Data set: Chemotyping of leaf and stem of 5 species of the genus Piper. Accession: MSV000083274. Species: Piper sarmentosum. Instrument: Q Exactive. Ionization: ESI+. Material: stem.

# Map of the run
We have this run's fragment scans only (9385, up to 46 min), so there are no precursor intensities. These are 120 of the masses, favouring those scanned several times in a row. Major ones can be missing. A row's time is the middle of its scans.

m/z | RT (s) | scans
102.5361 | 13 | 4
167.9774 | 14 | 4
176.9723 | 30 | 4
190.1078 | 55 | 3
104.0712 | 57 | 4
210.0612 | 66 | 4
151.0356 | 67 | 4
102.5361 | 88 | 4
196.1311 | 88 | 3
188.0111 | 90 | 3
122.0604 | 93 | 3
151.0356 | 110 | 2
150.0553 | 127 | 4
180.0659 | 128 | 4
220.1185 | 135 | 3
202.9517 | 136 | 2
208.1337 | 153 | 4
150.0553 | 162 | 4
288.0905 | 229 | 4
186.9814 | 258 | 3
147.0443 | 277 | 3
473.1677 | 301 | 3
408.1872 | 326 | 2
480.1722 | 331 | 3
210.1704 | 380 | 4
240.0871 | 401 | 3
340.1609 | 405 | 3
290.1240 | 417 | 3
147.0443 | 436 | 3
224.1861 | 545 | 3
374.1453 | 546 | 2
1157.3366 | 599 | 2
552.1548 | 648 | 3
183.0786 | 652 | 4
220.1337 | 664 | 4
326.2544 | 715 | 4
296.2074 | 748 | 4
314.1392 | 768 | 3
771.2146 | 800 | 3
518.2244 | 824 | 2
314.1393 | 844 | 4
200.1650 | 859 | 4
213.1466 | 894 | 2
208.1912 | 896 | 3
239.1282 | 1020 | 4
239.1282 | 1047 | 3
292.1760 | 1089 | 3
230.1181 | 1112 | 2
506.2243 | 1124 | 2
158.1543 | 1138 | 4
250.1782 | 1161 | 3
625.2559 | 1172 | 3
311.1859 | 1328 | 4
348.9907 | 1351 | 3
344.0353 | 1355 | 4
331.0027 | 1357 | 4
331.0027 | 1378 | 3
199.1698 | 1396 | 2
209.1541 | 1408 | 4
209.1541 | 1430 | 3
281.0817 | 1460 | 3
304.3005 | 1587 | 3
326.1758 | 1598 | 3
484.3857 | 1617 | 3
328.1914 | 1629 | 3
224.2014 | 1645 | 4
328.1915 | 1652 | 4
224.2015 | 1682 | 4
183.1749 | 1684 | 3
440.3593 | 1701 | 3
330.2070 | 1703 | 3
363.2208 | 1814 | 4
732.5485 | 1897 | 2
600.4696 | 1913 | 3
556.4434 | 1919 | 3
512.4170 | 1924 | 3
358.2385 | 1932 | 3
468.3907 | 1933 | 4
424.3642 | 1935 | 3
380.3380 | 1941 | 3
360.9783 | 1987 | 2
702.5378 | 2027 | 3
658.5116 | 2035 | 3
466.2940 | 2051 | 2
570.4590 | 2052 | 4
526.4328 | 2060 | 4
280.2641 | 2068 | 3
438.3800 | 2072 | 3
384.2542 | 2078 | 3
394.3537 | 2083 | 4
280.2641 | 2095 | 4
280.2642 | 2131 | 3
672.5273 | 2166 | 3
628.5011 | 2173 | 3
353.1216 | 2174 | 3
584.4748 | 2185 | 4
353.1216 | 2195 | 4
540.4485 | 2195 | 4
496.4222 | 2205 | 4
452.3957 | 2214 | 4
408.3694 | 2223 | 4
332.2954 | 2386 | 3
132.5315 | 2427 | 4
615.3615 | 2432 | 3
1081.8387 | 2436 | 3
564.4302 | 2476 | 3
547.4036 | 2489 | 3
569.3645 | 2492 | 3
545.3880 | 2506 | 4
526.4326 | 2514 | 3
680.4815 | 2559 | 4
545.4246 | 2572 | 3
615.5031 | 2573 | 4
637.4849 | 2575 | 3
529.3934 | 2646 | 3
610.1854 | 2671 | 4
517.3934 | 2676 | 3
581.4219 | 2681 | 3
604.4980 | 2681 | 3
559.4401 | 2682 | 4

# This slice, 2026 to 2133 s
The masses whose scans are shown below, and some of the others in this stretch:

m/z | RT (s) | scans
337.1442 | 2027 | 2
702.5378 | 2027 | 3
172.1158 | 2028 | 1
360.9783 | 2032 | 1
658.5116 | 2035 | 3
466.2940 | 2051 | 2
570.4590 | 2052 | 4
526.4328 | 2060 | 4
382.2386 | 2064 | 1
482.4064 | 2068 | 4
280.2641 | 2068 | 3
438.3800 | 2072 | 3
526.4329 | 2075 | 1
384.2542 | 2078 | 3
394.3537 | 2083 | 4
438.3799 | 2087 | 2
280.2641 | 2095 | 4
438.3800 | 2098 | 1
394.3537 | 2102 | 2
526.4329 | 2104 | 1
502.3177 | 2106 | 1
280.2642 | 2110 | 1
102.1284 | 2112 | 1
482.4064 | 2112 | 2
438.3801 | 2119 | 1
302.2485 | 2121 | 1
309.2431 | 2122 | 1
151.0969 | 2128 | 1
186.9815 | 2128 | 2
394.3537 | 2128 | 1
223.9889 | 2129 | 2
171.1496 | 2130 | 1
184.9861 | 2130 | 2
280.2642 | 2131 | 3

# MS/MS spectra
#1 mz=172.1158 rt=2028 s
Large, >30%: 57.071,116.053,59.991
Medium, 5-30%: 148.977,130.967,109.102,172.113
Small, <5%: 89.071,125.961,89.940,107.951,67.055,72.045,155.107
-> Likely formula C9H17NS ([M+H]+, ion C9H18NS+).
Fragment ions:
57.071 = C4H9+
59.991 = CH2NS+
109.102 = C8H13+
116.053 = C5H10NS+
Structure candidates for C9H17NS [M+H]+, most likely first:
1-isothiocyanato-2,4,4-trimethylpentane, CC(CN=C=S)CC(C)(C)C 0.12
1-isothiocyanatooctane, CCCCCCCCN=C=S 0.11
CC(C)CCCCCN=C=S (in silico) 0.09
1-isothiocyanato-2-methylheptane, CCCCCC(C)CN=C=S 0.03
not listed 0.65

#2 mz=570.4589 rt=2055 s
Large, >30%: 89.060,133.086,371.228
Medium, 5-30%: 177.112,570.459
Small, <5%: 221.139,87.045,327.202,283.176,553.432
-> Likely formula C29H60O9 ([M+NH4]+, ion C29H64NO9+). Class: Organooxygen compounds.
Fragment ions:
89.060 = C4H9O2+
133.086 = C6H13O3+
177.112 = C8H17O4+
221.139 = C10H21O5+
371.228 = C16H35O9+
570.459 = precursor
Structure candidates for C29H60O9 [M+NH4]+, most likely first:
CCCCCCCCCCCC(C)OCCOCCOCCOCCOCCOCCOCCOCCO 0.26
CCCCCCCCCCCCCOCCOCCOCCOCCOCCOCCOCCOCCO 0.14
CCCCCCCCCCC(CC)OCCOCCOCCOCCOCCOCCOCCOCCO (in silico) 0.04
CCCCCCC(CCCCCC)OCCOCCOCCOCCOCCOCCOCCOCCO (in silico) 0.03
not listed 0.53

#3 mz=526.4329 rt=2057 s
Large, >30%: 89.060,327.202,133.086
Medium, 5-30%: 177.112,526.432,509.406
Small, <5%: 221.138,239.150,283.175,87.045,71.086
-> Likely formula C27H56O8 ([M+NH4]+, ion C27H60NO8+). Class: Organooxygen compounds.
Fragment ions:
327.202 = C14H31O8+
509.406 = C27H57O8+
526.432 = precursor
Structure candidates for C27H56O8 [M+NH4]+, most likely first:
CCCCCCCCCCCCCOCCOCCOCCOCCOCCOCCOCCO 0.19
CCCCCCCCCCCC(C)OCCOCCOCCOCCOCCOCCOCCO (in silico) 0.10
not listed 0.71

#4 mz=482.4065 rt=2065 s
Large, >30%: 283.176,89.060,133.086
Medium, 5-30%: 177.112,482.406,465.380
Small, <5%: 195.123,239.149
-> Likely formula C25H52O7 ([M+NH4]+, ion C25H56NO7+). Class: Organooxygen compounds.
Fragment ions:
283.176 = C12H27O7+
465.380 = C25H53O7+
482.406 = precursor
Structure candidates for C25H52O7 [M+NH4]+, most likely first:
CCCCCCCCCCCCCOCCOCCOCCOCCOCCOCCO 0.28
CCCCCCCCCCCC(C)OCCOCCOCCOCCOCCOCCO (in silico) 0.06
not listed 0.66

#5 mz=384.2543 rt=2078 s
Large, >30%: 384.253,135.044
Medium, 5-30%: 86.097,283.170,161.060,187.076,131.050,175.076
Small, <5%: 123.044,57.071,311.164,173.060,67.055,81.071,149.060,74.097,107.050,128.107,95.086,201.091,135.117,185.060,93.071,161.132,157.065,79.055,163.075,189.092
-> [M+H]+, C24H33NO3, CC(C)CNC(=O)C=CC=CCCCCCCC=Cc1ccc2c(c1)OCO2, guineensine [level 2] Branching and double-bond position are not determined by this spectrum. Belongs to Benzodioxoles.
Fragment ions:
57.071 = C4H9+
67.055 = C5H7+
74.097 = C4H12N+
81.071 = C6H9+
86.097 = C5H12N+
95.086 = C7H11+
107.050 = C7H7O+
123.044 = C7H7O2+
128.107 = C7H14NO+
131.050 = C9H7O+
135.044 = C8H7O2+
149.060 = C9H9O2+
161.060 = C10H9O2+
163.075 = C10H11O2+
173.060 = C11H9O2+
175.076 = C11H11O2+
185.060 = C12H9O2+
187.076 = C12H11O2+
189.092 = C12H13O2+
201.091 = C13H13O2+
283.170 = C19H23O2+
311.164 = C20H23O3+
384.253 = precursor

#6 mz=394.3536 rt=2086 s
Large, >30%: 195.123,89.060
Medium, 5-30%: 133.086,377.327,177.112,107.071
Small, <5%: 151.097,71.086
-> Likely formula C21H44O5 ([M+NH4]+, ion C21H48NO5+). Class: Organooxygen compounds.
Fragment ions:
107.071 = C4H11O3+
151.097 = C6H15O4+
195.123 = C8H19O5+
377.327 = C21H45O5+

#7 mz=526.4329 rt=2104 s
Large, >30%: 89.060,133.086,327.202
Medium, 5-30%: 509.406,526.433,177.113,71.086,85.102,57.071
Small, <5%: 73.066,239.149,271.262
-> Likely formula C27H56O8 ([M+NH4]+, ion C27H60NO8+). Class: Organooxygen compounds.
Fragment ions:
57.071 = C4H9+
71.086 = C5H11+
73.066 = C4H9O+
85.102 = C6H13+
327.202 = C14H31O8+
509.406 = C27H57O8+
526.433 = precursor
Structure candidates for C27H56O8 [M+NH4]+, most likely first:
CCCCCCCCCCCCCOCCOCCOCCOCCOCCOCCOCCO 0.19
CCCCCCCCCCCC(C)OCCOCCOCCOCCOCCOCCOCCO (in silico) 0.10
not listed 0.71

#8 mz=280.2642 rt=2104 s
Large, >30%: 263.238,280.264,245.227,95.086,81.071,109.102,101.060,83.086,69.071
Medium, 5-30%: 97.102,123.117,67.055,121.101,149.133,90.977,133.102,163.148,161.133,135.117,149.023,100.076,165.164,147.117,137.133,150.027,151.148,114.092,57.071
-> Ion formula C18H34NO+; adduct and structure open.
Fragment ions:
57.071 = C4H9+
67.055 = C5H7+
69.071 = C5H9+
81.071 = C6H9+
83.086 = C6H11+
95.086 = C7H11+
97.102 = C7H13+
100.076 = C5H10NO+
109.102 = C8H13+
114.092 = C6H12NO+
121.101 = C9H13+
123.117 = C9H15+
133.102 = C10H13+
135.117 = C10H15+
137.133 = C10H17+
147.117 = C11H15+
149.133 = C11H17+
151.148 = C11H19+
163.148 = C12H19+
165.164 = C12H21+
245.227 = C18H29+
263.238 = C18H31O+
280.264 = precursor

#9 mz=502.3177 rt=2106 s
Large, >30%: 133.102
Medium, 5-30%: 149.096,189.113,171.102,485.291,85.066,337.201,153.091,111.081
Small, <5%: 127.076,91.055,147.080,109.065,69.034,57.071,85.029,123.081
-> Level 3: C29H40O6 | [M+NH4]+ | CCCc1ccc(C2OC(C(O)CO)C3OC(c4ccc(CCC)cc4)OC(CCC)C3O2)cc1 or isomer. Compound class: Benzenoids / Benzene and substituted derivatives.
Fragment ions:
85.066 = C5H9O+
91.055 = C7H7+
109.065 = C7H9O+
133.102 = C10H13+
147.080 = C10H11O+
149.096 = C10H13O+
153.091 = C9H13O2+
171.102 = C9H15O3+
189.113 = C9H17O4+
485.291 = C29H41O6+

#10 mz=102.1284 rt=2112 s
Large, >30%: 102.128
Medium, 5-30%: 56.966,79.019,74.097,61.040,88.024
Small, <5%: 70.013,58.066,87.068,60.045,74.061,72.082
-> Tentative composition C6H16N+.

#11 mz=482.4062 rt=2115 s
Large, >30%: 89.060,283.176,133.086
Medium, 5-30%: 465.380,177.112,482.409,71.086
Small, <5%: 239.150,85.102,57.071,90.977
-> Likely formula C25H52O7 ([M+NH4]+, ion C25H56NO7+). Class: Organooxygen compounds.
Fragment ions:
71.086 = C5H11+
283.176 = C12H27O7+
465.380 = C25H53O7+
482.409 = precursor
Structure candidates for C25H52O7 [M+NH4]+, most likely first:
CCCCCCCCCCCCCOCCOCCOCCOCCOCCOCCO 0.28
CCCCCCCCCCCC(C)OCCOCCOCCOCCOCCOCCO (in silico) 0.06
not listed 0.66

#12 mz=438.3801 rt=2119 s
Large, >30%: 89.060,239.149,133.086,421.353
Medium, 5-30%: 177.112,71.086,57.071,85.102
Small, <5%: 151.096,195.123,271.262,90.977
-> Likely formula C23H48O6 ([M+NH4]+, ion C23H52NO6+). Class: Organooxygen compounds.
Fragment ions:
57.071 = C4H9+
71.086 = C5H11+
85.102 = C6H13+
151.096 = C6H15O4+
239.149 = C10H23O6+
421.353 = C23H49O6+

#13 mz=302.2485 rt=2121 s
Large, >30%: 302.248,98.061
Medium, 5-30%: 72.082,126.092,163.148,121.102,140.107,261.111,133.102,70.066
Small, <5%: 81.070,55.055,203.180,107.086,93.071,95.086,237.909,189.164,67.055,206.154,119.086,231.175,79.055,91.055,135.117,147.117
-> A weak lead: FA 16:4 amide of pyrrolidine, C20H31NO, [M+H]+.
Fragment ions:
55.055 = C4H7+
67.055 = C5H7+
70.066 = C4H8N+
72.082 = C4H10N+
81.070 = C6H9+
93.071 = C7H9+
95.086 = C7H11+
98.061 = C5H8NO+
107.086 = C8H11+
121.102 = C9H13+
126.092 = C7H12NO+
133.102 = C10H13+
140.107 = C8H14NO+
163.148 = C12H19+
189.164 = C14H21+
203.180 = C15H23+
206.154 = C13H20NO+
302.248 = precursor

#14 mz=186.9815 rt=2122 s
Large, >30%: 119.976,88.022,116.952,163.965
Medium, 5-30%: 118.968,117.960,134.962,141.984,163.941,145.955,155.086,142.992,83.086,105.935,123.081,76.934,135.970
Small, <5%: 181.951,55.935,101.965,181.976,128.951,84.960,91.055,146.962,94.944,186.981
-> Likely inorganic or metal-containing ion.

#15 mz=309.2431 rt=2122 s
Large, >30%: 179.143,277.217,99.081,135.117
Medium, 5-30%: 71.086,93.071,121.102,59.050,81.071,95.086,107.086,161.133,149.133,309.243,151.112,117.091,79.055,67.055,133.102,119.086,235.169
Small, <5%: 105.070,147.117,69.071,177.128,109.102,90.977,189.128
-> A weak lead: FA 18:3;O methyl ester, C19H32O3, [M+H]+.
Fragment ions:
59.050 = C3H7O+
67.055 = C5H7+
69.071 = C5H9+
71.086 = C5H11+
79.055 = C6H7+
81.071 = C6H9+
93.071 = C7H9+
95.086 = C7H11+
99.081 = C6H11O+
105.070 = C8H9+
107.086 = C8H11+
109.102 = C8H13+
117.091 = C6H13O2+
119.086 = C9H11+
121.102 = C9H13+
133.102 = C10H13+
135.117 = C10H15+
147.117 = C11H15+
149.133 = C11H17+
151.112 = C10H15O+
161.133 = C12H17+
177.128 = C12H17O+
179.143 = C12H19O+
235.169 = C15H23O2+
277.217 = C18H29O2+
309.243 = precursor

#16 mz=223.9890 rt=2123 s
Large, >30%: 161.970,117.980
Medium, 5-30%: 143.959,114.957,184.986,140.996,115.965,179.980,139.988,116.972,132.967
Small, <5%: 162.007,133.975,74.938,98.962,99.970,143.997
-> Likely inorganic or metal-containing ion.

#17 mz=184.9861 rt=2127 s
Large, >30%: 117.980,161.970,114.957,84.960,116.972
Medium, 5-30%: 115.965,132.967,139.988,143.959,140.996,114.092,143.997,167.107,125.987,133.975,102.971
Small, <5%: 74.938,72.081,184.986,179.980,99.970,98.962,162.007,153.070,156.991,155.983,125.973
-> Likely inorganic or metal-containing ion.

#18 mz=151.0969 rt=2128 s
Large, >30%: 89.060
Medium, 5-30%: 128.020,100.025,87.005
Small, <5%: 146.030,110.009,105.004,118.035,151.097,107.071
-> Likely Triethylene glycol, OCCOCCOCCO (C6H14O4, [M+H]+). Class: Organooxygen compounds.
Fragment ions:
89.060 = C4H9O2+ (*CCOCCO)
151.097 = precursor
Structure candidates for C6H14O4 [M+H]+, most likely first:
Triethylene glycol, OCCOCCOCCO 0.80
not listed 0.20

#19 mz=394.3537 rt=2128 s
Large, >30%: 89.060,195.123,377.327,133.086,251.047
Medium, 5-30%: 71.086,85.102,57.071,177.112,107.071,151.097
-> Likely formula C21H44O5 ([M+NH4]+, ion C21H48NO5+). Class: Organooxygen compounds.
Fragment ions:
57.071 = C4H9+
71.086 = C5H11+
85.102 = C6H13+
107.071 = C4H11O3+
151.097 = C6H15O4+
195.123 = C8H19O5+
377.327 = C21H45O5+

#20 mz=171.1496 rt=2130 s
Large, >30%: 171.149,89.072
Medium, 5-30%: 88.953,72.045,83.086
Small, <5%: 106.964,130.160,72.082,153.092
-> Tentatively 3-Cyclohexyl-1,1-dimethylurea, CN(C)C(=O)NC1CCCCC1 (C9H18N2O, [M+H]+).
Fragment ions:
72.045 = C3H6NO+
72.082 = C4H10N+
83.086 = C6H11+
89.072 = C3H9N2O+
171.149 = precursor
Structure candidates for C9H18N2O [M+H]+, most likely first:
3-Cyclohexyl-1,1-dimethylurea, CN(C)C(=O)NC1CCCCC1 0.55
not listed 0.45

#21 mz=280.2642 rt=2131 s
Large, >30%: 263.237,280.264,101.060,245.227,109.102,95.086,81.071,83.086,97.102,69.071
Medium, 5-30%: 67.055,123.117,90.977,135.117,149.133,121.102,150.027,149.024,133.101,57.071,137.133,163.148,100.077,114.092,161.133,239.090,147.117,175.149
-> Ion formula C18H34NO+; adduct and structure open.
Fragment ions:
57.071 = C4H9+
67.055 = C5H7+
69.071 = C5H9+
81.071 = C6H9+
83.086 = C6H11+
95.086 = C7H11+
97.102 = C7H13+
100.077 = C5H10NO+
109.102 = C8H13+
114.092 = C6H12NO+
121.102 = C9H13+
123.117 = C9H15+
133.101 = C10H13+
135.117 = C10H15+
137.133 = C10H17+
147.117 = C11H15+
149.133 = C11H17+
163.148 = C12H19+
245.227 = C18H29+
263.237 = C18H31O+
280.264 = precursor

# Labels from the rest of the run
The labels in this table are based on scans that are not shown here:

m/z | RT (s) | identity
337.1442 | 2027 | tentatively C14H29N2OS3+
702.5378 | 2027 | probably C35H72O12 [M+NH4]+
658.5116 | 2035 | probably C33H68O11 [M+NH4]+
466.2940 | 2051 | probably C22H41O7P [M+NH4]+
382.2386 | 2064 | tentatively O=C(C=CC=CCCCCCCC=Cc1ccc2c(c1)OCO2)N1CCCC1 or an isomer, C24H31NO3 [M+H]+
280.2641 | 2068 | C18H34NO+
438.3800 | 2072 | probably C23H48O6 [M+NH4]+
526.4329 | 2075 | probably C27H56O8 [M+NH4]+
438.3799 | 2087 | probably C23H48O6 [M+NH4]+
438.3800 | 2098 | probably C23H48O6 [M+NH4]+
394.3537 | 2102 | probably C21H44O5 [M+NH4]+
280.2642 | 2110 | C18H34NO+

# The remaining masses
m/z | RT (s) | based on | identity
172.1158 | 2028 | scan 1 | probably C9H17NS [M+H]+
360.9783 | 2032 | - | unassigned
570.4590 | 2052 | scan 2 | probably C29H60O9 [M+NH4]+
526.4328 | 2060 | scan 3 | probably C27H56O8 [M+NH4]+
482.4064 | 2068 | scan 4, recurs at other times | probably C25H52O7 [M+NH4]+ (perhaps background, or a peak's tail)
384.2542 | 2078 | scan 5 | putatively guineensine or an isomer, C24H33NO3 [M+H]+
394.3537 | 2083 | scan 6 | probably C21H44O5 [M+NH4]+
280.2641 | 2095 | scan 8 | C18H34NO+
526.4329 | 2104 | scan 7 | probably C27H56O8 [M+NH4]+
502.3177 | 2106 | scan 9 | tentatively CCCc1ccc(C2OC(C(O)CO)C3OC(c4ccc(CCC)cc4)OC(CCC)C3O2)cc1 or an isomer, C29H40O6 [M+NH4]+
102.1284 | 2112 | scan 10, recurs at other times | tentatively C6H16N+ (perhaps background, or a peak's tail)
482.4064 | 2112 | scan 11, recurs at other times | probably C25H52O7 [M+NH4]+ (perhaps background, or a peak's tail)
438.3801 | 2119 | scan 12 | probably C23H48O6 [M+NH4]+
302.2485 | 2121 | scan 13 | tentatively FA 16:4 amide of pyrrolidine, C20H31NO [M+H]+
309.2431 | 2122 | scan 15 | tentatively FA 18:3;O methyl ester, C19H32O3 [M+H]+
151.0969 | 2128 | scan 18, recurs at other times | likely Triethylene glycol, C6H14O4 [M+H]+, usually a lab contaminant (perhaps background, or a peak's tail)
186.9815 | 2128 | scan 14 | probably an inorganic or metal-containing ion
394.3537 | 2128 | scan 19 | probably C21H44O5 [M+NH4]+
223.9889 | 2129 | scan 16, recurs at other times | probably an inorganic or metal-containing ion (perhaps background, or a peak's tail)
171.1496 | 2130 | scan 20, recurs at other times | tentatively 3-Cyclohexyl-1,1-dimethylurea, C9H18N2O [M+H]+ (perhaps background, or a peak's tail)
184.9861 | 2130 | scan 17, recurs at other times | probably an inorganic or metal-containing ion (perhaps background, or a peak's tail)
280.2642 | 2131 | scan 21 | C18H34NO+